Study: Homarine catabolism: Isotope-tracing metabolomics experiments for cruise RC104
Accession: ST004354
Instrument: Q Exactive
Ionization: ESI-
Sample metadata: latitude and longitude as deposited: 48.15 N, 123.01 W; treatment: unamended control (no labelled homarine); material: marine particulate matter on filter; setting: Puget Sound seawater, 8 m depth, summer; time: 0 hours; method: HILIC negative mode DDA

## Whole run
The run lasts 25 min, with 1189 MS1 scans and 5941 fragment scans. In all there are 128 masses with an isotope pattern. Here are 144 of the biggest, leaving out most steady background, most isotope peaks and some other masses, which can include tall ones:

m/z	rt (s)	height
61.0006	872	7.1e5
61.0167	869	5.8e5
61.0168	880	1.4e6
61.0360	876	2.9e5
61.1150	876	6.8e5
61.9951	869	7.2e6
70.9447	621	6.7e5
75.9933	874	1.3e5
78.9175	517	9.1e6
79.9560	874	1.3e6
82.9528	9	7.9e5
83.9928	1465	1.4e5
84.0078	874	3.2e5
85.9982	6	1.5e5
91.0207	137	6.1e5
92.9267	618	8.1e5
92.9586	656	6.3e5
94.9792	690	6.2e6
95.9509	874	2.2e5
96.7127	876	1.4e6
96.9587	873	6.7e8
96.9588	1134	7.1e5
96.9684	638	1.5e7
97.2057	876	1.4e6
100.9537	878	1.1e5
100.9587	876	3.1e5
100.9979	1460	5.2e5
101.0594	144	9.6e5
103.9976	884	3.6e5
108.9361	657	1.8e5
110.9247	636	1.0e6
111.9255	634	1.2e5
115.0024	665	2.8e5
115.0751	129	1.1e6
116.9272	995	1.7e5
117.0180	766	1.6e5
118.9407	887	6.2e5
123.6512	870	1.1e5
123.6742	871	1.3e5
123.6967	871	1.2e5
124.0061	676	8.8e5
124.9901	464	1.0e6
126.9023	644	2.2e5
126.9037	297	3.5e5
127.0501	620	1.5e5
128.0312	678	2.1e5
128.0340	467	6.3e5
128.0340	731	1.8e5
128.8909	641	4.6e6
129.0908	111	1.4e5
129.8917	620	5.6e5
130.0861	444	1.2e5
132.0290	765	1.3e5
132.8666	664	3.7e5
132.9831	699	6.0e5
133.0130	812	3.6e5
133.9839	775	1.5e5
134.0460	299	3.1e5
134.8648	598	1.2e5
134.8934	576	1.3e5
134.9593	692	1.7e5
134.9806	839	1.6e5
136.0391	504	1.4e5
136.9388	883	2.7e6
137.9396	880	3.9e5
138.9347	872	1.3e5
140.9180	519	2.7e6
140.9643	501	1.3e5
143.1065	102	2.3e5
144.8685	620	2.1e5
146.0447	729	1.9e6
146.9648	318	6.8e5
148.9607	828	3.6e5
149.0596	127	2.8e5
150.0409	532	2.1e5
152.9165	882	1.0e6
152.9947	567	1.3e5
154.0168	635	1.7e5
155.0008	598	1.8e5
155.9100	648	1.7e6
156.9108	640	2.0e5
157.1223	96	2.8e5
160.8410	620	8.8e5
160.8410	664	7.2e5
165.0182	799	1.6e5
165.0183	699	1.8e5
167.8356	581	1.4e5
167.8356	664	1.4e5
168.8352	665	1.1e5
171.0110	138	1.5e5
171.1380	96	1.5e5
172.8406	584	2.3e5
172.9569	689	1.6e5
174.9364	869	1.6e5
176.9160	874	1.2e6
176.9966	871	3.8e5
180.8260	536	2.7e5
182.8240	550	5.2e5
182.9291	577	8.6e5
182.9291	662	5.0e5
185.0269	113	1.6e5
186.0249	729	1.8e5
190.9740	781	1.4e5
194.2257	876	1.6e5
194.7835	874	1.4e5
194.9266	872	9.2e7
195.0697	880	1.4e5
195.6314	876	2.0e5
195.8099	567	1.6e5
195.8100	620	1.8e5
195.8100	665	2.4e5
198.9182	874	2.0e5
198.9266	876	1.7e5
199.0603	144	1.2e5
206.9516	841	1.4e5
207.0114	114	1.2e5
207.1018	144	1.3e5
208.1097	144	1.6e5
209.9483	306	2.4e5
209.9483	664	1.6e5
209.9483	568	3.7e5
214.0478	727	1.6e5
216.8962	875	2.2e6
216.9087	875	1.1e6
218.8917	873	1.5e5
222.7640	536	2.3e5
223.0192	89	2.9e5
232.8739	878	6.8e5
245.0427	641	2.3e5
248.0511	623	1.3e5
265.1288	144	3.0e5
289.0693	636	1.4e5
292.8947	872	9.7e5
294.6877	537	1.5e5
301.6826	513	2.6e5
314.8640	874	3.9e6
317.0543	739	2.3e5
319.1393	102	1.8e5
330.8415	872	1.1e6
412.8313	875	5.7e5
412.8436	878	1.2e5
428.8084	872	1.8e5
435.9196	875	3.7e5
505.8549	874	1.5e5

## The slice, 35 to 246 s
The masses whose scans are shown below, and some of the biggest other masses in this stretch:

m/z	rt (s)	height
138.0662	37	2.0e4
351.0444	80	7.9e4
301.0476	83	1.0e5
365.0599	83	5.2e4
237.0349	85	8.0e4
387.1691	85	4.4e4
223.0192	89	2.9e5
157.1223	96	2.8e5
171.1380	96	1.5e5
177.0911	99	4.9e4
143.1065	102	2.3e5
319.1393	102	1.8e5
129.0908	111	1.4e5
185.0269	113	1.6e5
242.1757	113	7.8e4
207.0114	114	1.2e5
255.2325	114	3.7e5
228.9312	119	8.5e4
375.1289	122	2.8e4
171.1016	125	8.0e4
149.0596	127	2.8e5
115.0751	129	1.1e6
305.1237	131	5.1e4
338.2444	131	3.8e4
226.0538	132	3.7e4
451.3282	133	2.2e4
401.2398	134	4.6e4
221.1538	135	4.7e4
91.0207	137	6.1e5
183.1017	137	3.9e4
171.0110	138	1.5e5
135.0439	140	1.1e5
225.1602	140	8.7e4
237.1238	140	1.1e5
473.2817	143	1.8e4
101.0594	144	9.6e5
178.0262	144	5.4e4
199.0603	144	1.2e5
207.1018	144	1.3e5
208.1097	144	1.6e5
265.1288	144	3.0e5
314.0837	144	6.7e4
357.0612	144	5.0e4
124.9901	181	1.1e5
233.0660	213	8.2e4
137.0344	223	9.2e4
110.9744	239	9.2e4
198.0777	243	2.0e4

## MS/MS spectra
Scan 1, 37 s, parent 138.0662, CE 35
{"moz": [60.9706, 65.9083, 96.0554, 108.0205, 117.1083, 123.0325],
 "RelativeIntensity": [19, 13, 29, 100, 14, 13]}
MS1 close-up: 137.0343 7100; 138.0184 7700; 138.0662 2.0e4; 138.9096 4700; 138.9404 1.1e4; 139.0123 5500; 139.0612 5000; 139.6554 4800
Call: Losses from the precursor: C2H2O to 96.0554. Small ions: 108.0205 C4H2N3O-. Formula: undetermined. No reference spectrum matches.

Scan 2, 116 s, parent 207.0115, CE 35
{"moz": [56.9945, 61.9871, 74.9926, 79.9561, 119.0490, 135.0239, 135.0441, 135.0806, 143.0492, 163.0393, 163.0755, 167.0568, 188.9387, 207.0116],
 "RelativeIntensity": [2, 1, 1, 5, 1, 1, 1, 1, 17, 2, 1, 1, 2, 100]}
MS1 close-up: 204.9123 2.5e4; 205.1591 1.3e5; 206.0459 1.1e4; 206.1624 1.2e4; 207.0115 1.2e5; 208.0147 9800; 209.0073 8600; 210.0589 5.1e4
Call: [M-H]- of C10H8O3S; best candidate, uncertain: 2-Naphthalenesulfonic acid, O=S(=O)(O)c1ccc2ccccc2c1.

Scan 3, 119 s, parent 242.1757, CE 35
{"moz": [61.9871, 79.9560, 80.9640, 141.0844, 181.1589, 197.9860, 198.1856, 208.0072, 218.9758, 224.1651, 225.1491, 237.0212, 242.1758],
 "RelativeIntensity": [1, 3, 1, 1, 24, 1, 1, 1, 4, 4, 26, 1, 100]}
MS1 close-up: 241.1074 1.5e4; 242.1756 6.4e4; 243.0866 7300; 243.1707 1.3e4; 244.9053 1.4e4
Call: Composition C13H24NO3-; not identified further. A better scan would help confirm this.

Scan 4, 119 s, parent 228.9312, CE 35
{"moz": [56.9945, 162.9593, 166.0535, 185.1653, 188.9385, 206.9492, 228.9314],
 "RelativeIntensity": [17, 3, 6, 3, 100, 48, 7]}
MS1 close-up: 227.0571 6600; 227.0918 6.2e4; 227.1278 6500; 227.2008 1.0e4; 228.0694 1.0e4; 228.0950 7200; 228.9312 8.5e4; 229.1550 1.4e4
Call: Likely inorganic or metal-containing ion.

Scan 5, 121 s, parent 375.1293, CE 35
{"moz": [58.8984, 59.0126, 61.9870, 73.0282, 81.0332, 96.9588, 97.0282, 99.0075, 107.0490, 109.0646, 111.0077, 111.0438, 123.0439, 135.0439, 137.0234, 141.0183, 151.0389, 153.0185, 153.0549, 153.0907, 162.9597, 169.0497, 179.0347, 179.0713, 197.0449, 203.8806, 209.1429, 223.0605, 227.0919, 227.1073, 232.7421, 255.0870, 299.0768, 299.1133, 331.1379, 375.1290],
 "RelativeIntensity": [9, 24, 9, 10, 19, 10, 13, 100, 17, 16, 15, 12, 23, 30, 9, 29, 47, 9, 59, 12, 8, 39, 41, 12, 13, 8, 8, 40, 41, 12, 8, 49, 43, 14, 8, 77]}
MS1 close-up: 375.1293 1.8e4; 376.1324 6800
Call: Composition C16H23O10-; not identified further.

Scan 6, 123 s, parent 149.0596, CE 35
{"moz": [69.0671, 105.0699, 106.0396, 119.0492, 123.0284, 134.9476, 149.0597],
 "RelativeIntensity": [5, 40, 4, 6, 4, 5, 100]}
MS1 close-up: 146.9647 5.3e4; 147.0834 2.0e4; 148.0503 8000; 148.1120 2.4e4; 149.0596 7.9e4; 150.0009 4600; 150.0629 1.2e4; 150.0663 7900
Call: Losses from the precursor: CH2O to 119.0492, CO2 to 105.0699. Formula: undetermined. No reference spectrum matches.

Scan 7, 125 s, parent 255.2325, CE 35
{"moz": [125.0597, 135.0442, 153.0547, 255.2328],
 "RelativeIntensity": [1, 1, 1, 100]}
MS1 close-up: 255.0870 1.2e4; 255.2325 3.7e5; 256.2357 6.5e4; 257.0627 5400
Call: Best ion formula, uncertain: C16H31O2-. A better scan would help confirm this.

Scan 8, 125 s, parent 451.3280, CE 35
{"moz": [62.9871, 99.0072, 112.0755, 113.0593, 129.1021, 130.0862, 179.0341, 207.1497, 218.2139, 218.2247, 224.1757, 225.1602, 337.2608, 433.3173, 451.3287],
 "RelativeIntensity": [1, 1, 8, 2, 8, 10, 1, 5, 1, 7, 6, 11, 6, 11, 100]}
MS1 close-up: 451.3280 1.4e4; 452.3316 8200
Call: Composition C24H43N4O4-; not identified further.

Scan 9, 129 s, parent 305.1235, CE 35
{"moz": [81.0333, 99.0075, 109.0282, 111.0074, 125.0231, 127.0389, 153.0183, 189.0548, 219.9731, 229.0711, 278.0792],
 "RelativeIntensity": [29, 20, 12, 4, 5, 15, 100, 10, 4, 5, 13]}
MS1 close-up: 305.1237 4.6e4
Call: Ion C13H21O8-, likely [M-H]- of C13H22O8; structure open.

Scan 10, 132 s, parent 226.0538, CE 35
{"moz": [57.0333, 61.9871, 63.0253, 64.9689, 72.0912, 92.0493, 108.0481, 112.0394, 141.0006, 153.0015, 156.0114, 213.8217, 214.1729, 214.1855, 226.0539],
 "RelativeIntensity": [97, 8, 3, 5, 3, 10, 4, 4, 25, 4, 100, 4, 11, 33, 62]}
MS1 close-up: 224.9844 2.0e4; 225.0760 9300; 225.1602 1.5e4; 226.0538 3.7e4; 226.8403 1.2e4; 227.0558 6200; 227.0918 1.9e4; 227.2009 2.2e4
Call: Composition C10H12NO3S-; not identified further.

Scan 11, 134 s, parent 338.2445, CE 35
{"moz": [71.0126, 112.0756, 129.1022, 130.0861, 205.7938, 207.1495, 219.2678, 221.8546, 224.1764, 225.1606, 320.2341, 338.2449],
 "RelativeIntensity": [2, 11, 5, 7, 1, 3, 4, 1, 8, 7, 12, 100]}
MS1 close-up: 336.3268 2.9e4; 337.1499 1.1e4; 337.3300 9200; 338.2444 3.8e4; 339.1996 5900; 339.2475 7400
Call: Ion C18H32N3O3-, likely [M-H]- of C18H33N3O3; structure open.

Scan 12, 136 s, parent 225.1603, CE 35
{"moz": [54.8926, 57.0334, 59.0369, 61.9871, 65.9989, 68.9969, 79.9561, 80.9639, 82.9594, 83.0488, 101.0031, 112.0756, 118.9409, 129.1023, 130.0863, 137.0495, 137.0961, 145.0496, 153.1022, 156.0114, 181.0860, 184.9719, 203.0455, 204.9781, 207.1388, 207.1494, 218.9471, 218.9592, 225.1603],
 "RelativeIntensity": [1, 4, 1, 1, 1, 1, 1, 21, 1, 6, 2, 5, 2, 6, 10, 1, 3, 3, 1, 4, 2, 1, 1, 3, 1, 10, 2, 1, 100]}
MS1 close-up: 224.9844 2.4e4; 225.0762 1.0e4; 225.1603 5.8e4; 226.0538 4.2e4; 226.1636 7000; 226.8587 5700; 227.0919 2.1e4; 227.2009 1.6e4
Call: Composition C12H21N2O2-; not identified further. A better scan would help confirm this.

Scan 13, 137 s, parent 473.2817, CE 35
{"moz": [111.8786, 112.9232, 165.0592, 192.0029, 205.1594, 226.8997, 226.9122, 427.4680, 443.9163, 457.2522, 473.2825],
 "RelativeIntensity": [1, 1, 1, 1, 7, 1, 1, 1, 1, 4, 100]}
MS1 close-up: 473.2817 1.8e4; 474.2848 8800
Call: Best ion formula, uncertain: C28H42O4P-. A better scan would help confirm this.
Fragment ions:
473.2825 precursor
457.2522 C27H38O4P- (CH4 lost)
205.1594 C14H21O-
Possible structures for C28H43O4P [M-H]- (probability):
bis(3,5-ditert-butyl-4-hydroxyphenyl)phosphinic acid, CC(C)(C)c1cc(P(=O)(O)c2cc(C(C)(C)C)c(O)c(C(C)(C)C)c2)cc(C(C)(C)C)c1O, p=0.23
bis(2,4-ditert-butylphenyl) hydrogen phosphate, CC(C)(C)c1ccc(OP(=O)(O)Oc2ccc(C(C)(C)C)cc2C(C)(C)C)c(C(C)(C)C)c1, p=0.10
CC(C)(C)CC(C)(C)c1ccc(OP(=O)(O)Oc2ccc(C(C)(C)CC(C)(C)C)cc2)cc1, p=0.04
not listed, p=0.63

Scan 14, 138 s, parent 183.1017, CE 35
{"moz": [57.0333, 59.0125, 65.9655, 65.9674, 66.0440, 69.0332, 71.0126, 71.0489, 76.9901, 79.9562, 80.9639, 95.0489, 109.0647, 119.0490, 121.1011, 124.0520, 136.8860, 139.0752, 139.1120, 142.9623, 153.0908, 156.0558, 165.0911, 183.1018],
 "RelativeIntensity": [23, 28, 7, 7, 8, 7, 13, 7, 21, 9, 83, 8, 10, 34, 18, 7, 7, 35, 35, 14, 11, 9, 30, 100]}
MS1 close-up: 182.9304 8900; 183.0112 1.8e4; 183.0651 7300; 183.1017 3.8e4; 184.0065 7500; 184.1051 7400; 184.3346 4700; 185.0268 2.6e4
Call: Best ion formula, uncertain: C10H15O3-. A better scan would help confirm this.

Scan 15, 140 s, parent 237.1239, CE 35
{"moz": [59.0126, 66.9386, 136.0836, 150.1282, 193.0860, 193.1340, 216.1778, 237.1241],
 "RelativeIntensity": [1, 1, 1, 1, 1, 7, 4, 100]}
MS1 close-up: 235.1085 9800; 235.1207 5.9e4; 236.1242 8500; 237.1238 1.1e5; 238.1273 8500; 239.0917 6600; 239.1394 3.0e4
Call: Composition C12H17N2O3-; not identified further. A better scan would help confirm this.

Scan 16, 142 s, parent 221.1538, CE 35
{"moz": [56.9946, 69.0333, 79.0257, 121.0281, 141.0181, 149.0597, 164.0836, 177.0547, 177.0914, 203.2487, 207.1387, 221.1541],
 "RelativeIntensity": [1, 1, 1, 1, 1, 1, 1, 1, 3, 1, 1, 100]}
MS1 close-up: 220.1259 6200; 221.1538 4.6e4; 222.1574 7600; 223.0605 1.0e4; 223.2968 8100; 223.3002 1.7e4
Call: Best ion formula, uncertain: C14H21O2-. A better scan would help confirm this.

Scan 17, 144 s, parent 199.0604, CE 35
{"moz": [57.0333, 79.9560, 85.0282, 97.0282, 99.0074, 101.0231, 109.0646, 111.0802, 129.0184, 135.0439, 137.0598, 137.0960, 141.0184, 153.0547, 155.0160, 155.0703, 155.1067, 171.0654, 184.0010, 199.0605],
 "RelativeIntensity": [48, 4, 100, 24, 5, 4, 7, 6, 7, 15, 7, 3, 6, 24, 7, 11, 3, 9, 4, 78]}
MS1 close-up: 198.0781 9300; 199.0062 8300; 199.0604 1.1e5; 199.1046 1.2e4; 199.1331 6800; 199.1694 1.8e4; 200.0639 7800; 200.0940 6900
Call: Losses from the precursor: CO2 to 155.0703, CH2O2 to 153.0547, CH2O2 + H2O to 135.0439. Formula: undetermined. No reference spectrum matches.

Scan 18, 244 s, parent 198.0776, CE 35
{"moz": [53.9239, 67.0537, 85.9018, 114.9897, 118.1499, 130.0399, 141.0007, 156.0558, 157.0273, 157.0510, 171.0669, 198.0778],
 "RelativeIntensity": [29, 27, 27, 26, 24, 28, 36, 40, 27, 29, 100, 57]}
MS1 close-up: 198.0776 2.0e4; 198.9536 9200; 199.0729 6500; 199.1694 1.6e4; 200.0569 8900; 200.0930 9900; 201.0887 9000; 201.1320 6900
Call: Composition C10H8N5-; not identified further. A better scan would help confirm this.

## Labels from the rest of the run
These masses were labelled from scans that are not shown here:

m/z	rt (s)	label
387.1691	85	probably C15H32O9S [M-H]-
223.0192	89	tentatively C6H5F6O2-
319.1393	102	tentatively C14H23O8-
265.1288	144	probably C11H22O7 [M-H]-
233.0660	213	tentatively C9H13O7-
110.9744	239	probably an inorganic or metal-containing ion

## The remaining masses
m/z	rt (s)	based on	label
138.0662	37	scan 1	no label
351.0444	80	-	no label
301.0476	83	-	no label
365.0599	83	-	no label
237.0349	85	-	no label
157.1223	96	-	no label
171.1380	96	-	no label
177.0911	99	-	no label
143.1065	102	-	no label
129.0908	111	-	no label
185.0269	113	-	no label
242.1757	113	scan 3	probably C13H24NO3-
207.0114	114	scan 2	tentatively 2-Naphthalenesulfonic acid, C10H8O3S [M-H]-, usually a lab contaminant
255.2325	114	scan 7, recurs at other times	tentatively C16H31O2- (perhaps background, or a peak's tail)
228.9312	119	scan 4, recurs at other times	probably an inorganic or metal-containing ion (perhaps background, or a peak's tail)
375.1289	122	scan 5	probably C16H23O10-
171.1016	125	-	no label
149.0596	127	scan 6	no label
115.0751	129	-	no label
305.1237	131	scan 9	probably C13H22O8 [M-H]-
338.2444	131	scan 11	probably C18H33N3O3 [M-H]-
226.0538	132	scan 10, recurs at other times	probably C10H12NO3S- (perhaps background, or a peak's tail)
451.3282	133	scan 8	probably C24H43N4O4-
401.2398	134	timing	probably [M+NO3]- of the molecule that gives 338.2444 (C18H33N3O3)
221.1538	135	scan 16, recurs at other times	tentatively C14H21O2- (perhaps background, or a peak's tail)
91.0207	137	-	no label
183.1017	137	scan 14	tentatively C10H15O3-
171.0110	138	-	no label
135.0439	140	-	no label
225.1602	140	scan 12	probably C12H21N2O2-
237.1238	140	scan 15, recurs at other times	probably C12H17N2O3- (perhaps background, or a peak's tail)
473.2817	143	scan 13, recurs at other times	tentatively C28H42O4P- (perhaps background, or a peak's tail)
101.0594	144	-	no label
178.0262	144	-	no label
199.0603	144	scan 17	no label
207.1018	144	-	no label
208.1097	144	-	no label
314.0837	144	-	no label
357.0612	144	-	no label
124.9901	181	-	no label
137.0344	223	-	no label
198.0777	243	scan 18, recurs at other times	probably C10H8N5- (perhaps background, or a peak's tail)

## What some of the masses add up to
- At 131 s, 2 masses probably come from one molecule, C18H33N3O3: 338.2444 [M-H]- and 401.2398 [M+NO3]-.